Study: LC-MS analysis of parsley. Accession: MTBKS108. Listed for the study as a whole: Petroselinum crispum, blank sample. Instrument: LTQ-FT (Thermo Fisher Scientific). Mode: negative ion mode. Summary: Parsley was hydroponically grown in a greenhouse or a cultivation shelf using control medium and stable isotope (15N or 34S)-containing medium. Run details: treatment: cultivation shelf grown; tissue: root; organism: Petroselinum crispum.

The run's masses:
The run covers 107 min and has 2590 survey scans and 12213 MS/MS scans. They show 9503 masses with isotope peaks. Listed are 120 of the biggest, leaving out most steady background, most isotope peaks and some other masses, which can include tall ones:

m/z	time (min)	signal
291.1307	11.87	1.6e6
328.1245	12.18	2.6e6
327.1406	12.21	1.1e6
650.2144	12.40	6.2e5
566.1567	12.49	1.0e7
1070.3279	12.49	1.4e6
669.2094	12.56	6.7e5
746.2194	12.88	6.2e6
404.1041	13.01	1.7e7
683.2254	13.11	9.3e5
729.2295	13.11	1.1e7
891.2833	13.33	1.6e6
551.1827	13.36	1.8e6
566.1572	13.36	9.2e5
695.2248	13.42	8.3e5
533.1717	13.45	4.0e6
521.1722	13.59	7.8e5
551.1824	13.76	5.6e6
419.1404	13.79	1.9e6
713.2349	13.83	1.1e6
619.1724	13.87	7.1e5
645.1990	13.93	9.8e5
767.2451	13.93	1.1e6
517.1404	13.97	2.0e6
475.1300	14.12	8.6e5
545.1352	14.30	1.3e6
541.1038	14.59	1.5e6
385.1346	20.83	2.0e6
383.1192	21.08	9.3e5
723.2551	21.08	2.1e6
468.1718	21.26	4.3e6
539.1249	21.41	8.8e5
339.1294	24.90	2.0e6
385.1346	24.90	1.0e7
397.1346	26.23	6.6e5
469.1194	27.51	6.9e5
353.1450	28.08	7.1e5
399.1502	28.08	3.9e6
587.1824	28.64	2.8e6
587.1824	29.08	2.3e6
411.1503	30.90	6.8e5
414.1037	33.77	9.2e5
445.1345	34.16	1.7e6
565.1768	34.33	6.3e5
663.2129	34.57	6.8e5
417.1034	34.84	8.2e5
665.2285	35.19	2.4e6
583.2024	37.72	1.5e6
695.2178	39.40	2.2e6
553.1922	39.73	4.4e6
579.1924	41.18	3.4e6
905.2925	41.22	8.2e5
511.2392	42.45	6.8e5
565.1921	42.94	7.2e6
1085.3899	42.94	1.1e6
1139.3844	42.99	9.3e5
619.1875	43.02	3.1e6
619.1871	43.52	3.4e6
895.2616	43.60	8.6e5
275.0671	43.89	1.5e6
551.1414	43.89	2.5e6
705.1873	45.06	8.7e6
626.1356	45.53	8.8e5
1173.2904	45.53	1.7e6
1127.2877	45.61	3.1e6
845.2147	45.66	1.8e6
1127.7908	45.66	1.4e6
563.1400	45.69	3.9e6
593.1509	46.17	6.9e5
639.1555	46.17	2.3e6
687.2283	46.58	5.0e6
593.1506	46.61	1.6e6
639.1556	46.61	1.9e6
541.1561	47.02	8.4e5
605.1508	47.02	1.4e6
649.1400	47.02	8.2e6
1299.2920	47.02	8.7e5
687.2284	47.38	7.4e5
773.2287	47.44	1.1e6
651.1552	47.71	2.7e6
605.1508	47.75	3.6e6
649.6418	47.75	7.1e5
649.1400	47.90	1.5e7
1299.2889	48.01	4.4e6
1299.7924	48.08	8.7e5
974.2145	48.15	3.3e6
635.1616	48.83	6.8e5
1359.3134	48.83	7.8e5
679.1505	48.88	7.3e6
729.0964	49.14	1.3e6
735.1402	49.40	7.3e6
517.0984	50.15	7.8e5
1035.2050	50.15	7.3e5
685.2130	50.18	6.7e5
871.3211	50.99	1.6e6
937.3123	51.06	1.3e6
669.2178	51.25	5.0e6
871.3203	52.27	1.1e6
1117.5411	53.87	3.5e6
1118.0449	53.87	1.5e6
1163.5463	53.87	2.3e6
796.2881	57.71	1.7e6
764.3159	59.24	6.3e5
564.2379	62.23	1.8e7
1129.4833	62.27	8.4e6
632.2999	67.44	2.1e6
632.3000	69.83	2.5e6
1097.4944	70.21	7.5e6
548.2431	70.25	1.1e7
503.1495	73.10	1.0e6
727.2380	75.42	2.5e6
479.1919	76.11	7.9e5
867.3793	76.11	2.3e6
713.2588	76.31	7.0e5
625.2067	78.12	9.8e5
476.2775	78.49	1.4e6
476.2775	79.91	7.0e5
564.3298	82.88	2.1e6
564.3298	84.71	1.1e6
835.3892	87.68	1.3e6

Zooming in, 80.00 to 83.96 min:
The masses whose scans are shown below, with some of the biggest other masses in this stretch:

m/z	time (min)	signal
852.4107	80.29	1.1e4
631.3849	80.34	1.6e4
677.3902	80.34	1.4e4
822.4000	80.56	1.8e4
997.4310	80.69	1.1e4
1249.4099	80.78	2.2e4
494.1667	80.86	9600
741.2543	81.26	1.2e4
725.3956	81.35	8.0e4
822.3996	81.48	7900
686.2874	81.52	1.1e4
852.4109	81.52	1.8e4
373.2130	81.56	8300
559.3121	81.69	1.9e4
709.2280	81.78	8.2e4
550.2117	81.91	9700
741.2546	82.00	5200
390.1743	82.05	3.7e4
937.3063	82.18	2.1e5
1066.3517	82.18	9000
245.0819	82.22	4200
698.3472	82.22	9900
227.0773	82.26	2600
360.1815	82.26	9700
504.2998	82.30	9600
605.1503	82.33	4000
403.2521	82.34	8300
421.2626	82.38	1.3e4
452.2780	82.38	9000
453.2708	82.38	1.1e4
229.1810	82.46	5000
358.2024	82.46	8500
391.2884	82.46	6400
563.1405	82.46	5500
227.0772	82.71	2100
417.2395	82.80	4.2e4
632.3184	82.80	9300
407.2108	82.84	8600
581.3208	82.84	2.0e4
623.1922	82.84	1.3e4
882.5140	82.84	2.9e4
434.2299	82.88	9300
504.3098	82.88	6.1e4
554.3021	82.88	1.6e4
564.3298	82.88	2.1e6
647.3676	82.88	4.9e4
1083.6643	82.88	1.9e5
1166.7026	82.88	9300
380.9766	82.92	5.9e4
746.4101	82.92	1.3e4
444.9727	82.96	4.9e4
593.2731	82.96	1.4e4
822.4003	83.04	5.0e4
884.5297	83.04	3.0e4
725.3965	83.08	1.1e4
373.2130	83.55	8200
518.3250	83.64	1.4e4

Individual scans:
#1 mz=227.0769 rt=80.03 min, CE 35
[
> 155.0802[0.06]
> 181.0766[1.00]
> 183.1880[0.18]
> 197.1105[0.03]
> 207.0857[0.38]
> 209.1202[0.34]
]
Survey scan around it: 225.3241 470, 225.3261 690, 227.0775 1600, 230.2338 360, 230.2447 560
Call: Best ion formula, uncertain: C7H15O8-. Much of the strong signal is not assigned to this ion.

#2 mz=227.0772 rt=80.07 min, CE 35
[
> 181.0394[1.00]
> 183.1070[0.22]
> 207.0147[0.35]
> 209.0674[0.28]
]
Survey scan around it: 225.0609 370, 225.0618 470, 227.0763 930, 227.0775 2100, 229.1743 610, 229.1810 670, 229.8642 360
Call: Best ion formula, uncertain: C7H15O8-. Much of the strong signal is not assigned to this ion.

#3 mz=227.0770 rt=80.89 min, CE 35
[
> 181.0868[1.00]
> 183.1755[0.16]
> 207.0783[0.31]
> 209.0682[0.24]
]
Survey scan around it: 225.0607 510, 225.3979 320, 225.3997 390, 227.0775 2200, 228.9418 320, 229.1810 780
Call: Best ion formula, uncertain: C7H15O8-. Much of the strong signal is not assigned to this ion.

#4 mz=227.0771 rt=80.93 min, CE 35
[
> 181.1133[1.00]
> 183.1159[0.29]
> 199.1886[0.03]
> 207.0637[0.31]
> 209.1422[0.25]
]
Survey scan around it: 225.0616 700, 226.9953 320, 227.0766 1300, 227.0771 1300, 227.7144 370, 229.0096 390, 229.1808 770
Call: Best ion formula, uncertain: C7H15O8-. Another ion of the same compound would help confirm this. Much of the strong signal is not assigned to this ion. The spectrum may be mixed.

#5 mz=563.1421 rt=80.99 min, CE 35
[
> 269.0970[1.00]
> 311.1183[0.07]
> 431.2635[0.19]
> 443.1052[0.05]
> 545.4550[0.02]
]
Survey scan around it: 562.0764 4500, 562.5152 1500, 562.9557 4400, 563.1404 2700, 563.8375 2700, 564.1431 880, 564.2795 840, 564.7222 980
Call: C26H27O14-; most likely C26H28O14 as [M-H]-. No structure assigned. This scan alone may not settle the call. The spectrum may be mixed.
Candidates for C26H28O14 [M-H]-, with the chance of each:
- Apiin, O=c1cc(-c2ccc(O)cc2)oc2cc(OC3OC(CO)C(O)C(O)C3OC3OCC(O)(CO)C3O)cc(O)c12: 0.14
- O=c1cc(-c2ccc(OC3OC(CO)C(OC4OC(CO)C(O)C4O)C(O)C3O)cc2)oc2cc(O)cc(O)c12: 0.04
- O=c1cc(-c2ccc(O)cc2)oc2cc(OC3OC(CO)C(O)C(O)C3OC3OCC(O)C(O)C3O)cc(O)c12: 0.03
- something else: 0.79

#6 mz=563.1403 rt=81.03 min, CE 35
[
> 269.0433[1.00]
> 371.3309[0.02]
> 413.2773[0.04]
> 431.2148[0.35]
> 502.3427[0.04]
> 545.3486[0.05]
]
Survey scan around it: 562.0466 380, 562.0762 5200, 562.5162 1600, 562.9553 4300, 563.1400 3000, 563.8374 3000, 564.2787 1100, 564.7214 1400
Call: C26H27O14-; most likely C26H28O14 as [M-H]-. No structure assigned. The spectrum may be mixed.

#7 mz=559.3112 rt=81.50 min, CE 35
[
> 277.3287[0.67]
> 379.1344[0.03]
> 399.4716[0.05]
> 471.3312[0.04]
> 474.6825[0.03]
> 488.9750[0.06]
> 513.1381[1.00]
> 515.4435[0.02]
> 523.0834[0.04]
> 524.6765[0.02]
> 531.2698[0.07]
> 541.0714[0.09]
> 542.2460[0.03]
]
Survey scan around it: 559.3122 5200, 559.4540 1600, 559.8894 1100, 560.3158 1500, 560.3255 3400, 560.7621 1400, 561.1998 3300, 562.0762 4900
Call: Best ion formula, uncertain: C28H47O11-. This scan alone may not settle the call. Much of the strong signal is not assigned to this ion.

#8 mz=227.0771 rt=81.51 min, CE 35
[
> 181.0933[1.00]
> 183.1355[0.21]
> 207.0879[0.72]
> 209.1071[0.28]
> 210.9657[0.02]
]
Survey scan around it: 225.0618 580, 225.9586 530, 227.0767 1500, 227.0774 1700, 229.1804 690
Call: Best ion formula, uncertain: C7H15O8-. Another ion of the same compound would help confirm this. Much of the strong signal is not assigned to this ion.

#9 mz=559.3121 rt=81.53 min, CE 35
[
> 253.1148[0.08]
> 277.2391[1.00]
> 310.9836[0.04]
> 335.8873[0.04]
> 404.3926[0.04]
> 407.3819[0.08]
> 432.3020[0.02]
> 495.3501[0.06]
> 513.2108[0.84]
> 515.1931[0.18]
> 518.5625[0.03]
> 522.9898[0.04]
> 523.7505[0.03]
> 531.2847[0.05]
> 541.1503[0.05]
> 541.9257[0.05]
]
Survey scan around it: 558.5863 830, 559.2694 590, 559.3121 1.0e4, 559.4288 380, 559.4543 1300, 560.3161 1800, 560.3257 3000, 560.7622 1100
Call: Best ion formula, uncertain: C28H47O11-. This scan alone may not settle the call. Much of the strong signal is not assigned to this ion.

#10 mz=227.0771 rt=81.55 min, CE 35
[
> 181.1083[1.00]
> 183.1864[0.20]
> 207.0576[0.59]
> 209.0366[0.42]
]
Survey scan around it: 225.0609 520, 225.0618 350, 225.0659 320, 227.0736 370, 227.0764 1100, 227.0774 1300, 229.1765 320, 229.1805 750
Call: Best ion formula, uncertain: C7H15O8-. Another ion of the same compound would help confirm this. Much of the strong signal is not assigned to this ion. The spectrum may be mixed.

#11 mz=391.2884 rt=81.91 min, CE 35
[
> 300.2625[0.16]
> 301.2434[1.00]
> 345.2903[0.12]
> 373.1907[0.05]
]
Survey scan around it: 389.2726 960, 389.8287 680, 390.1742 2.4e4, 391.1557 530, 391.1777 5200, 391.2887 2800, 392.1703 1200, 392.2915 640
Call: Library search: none. Tentative formulas, best first: C22H39N4S- 0.45. The spectrum may be mixed.

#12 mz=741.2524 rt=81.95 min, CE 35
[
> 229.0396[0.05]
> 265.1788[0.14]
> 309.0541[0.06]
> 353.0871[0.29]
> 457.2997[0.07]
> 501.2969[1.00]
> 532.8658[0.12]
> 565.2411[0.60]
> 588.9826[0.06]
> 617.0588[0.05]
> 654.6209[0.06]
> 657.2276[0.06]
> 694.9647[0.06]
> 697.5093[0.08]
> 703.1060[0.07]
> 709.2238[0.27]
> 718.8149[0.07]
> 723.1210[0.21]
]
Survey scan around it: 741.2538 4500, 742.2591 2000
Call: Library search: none. Tentative formulas, best first: C37H45N2O10S2- 0.12.

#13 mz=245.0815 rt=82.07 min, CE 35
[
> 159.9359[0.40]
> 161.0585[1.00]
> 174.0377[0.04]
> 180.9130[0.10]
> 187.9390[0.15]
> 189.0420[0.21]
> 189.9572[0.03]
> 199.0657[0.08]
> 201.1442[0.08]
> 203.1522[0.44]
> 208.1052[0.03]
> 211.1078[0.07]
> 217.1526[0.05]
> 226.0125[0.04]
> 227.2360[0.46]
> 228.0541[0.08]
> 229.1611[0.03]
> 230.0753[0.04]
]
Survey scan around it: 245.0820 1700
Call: Best ion formula, uncertain: C14H13O4-. Much of the strong signal is not assigned to this ion.

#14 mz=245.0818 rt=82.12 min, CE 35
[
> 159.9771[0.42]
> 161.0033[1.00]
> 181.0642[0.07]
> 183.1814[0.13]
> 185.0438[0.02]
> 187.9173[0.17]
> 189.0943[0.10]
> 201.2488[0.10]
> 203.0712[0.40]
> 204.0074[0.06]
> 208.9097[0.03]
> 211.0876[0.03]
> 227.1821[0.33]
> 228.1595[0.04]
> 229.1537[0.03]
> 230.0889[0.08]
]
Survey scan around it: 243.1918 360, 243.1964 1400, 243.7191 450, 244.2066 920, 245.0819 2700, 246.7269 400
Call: Best ion formula, uncertain: C14H13O4-.

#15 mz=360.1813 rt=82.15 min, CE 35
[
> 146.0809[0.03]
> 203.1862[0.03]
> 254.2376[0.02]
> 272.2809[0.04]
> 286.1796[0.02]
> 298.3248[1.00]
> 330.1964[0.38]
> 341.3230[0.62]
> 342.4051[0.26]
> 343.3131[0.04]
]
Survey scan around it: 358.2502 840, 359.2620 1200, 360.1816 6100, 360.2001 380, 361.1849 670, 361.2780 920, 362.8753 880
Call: Best ion formula, uncertain: C20H26NO5-. This scan alone may not settle the call. Much of the strong signal is not assigned to this ion.

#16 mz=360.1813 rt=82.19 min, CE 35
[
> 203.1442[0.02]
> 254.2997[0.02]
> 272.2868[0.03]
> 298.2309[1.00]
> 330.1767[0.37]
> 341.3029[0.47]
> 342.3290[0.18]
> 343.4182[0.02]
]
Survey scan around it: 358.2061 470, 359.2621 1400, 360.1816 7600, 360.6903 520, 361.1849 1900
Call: Best ion formula, uncertain: C20H26NO5-. This scan alone may not settle the call. Much of the strong signal is not assigned to this ion.

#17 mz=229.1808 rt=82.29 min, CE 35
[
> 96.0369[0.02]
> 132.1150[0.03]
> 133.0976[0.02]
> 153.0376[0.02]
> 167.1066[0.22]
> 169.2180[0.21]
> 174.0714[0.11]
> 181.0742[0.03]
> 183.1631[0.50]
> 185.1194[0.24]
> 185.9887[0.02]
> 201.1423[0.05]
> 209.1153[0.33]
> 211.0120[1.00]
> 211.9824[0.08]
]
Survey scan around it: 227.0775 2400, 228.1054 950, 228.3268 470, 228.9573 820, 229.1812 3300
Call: Best ion formula, uncertain: C13H25O3-. Much of the strong signal is not assigned to this ion.

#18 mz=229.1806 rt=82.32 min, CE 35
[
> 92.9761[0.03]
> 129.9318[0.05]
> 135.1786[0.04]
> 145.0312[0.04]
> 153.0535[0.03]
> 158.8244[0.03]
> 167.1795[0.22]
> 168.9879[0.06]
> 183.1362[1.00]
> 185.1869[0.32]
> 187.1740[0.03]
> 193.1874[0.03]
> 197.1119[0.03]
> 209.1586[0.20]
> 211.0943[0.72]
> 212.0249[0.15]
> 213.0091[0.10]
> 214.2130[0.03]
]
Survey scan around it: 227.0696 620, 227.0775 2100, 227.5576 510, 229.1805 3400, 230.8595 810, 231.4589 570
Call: Best ion formula, uncertain: C13H25O3-. Much of the strong signal is not assigned to this ion.

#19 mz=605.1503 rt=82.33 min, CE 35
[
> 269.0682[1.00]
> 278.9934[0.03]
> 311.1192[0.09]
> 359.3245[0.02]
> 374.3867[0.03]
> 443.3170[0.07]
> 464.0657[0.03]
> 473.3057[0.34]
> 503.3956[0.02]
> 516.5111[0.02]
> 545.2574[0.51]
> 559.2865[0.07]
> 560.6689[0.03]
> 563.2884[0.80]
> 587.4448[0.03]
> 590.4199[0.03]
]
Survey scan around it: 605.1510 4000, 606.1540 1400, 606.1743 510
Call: Best ion formula, uncertain: C28H29O15-. Much of the strong signal is not assigned to this ion.

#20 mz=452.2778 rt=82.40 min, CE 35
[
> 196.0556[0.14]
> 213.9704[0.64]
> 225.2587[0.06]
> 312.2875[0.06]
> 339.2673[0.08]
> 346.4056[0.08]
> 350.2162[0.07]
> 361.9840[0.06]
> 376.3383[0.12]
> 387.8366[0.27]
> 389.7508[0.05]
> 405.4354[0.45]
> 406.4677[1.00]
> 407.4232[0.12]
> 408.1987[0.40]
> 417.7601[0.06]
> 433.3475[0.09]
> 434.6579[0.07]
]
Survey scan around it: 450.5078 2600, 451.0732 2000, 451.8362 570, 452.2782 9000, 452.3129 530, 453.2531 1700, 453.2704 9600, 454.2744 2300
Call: Best ion formula, uncertain: C21H43NO7P-. This scan alone may not settle the call. Much of the strong signal is not assigned to this ion.

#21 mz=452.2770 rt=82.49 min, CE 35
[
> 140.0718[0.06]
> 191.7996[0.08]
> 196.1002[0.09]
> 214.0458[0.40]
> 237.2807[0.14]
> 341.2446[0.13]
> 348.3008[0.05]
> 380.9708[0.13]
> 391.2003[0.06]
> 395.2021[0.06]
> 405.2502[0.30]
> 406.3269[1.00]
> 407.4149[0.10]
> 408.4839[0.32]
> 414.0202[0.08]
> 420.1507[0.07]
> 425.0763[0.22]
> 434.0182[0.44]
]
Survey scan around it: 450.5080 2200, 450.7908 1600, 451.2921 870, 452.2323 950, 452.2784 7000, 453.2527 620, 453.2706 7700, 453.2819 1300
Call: Best ion formula, uncertain: C21H43NO7P-. This scan alone may not settle the call. Much of the strong signal is not assigned to this ion.

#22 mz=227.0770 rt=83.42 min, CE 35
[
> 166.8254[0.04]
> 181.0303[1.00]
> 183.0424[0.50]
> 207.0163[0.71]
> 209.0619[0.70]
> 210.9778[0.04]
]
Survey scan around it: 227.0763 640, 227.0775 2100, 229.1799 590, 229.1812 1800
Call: Best ion formula, uncertain: C7H15O8-. Another ion of the same compound would help confirm this. Much of the strong signal is not assigned to this ion.

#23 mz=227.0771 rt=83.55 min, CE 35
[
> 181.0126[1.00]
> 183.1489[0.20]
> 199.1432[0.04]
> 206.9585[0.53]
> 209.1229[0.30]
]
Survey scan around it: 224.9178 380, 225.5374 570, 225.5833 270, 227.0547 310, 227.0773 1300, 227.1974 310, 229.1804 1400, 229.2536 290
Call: Best ion formula, uncertain: C7H15O8-. Another ion of the same compound would help confirm this. Much of the strong signal is not assigned to this ion.

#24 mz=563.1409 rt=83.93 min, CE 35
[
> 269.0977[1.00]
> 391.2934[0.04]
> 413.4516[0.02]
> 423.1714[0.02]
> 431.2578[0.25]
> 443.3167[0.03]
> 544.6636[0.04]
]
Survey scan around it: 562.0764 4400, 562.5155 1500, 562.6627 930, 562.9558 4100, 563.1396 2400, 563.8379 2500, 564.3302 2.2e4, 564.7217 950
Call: Best ion formula, uncertain: C26H27O14-. The spectrum may be mixed.
Candidates for C26H28O14 [M-H]-, with the chance of each:
- Schaftoside, O=c1cc(-c2ccc(O)cc2)oc2c(C3OCC(O)C(O)C3O)c(O)c(C3OC(CO)C(O)C(O)C3O)c(O)c12: 0.11
- something else: 0.89

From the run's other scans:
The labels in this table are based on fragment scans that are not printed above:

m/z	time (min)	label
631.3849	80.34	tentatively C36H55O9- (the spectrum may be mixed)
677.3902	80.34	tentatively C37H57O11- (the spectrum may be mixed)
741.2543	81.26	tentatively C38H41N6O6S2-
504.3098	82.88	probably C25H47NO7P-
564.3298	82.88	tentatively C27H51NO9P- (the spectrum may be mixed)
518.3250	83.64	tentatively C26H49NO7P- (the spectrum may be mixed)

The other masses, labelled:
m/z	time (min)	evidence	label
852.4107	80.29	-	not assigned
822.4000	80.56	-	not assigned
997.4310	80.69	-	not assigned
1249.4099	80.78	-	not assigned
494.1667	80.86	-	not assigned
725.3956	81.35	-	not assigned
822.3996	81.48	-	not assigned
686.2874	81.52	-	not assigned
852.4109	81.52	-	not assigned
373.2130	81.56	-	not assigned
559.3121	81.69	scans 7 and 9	tentatively C28H47O11- (the spectrum may be mixed)
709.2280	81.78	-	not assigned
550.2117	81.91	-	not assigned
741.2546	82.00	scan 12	not assigned
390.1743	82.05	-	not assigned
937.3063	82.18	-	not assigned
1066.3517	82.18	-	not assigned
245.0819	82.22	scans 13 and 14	tentatively C14H13O4- (the spectrum may be mixed)
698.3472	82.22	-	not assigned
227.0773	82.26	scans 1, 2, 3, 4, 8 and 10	tentatively C7H15O8- (the spectrum may be mixed)
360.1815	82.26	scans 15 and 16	tentatively C20H26NO5- (the spectrum may be mixed)
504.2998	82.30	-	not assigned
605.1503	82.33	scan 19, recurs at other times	tentatively C28H29O15- (the spectrum may be mixed) (perhaps background, or a peak's tail)
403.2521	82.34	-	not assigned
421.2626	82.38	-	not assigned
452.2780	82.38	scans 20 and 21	tentatively C21H43NO7P- (the spectrum may be mixed)
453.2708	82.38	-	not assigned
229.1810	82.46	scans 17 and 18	tentatively C13H25O3- (the spectrum may be mixed)
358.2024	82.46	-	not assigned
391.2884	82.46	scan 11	not assigned
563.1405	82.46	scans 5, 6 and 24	probably C26H28O14 [M-H]- (the spectrum may be mixed)
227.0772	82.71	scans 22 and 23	tentatively C7H15O8- (the spectrum may be mixed)
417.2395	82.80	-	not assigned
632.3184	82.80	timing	probably [M+HCOO+HCOONa]- of the molecule that gives 564.3298 (tentatively C26H50NO7P)
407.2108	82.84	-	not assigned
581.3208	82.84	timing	probably [M+NO3]- of the molecule that gives 564.3298 (tentatively C26H50NO7P)
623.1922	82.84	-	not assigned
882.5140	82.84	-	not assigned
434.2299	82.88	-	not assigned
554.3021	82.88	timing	probably [M+Cl]- of the molecule that gives 564.3298 (tentatively C26H50NO7P)
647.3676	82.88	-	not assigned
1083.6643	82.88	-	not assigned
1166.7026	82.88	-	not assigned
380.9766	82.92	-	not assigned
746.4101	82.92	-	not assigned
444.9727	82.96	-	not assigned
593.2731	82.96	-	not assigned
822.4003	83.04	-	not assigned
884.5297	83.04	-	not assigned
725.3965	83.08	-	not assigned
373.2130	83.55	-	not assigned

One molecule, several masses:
- At 82.88 min, 4 masses probably come from one molecule, C26H50NO7P: 564.3298 [M+HCOO]-, 554.3021 [M+Cl]-, 581.3208 [M+NO3]- and 632.3184 [M+HCOO+HCOONa]-.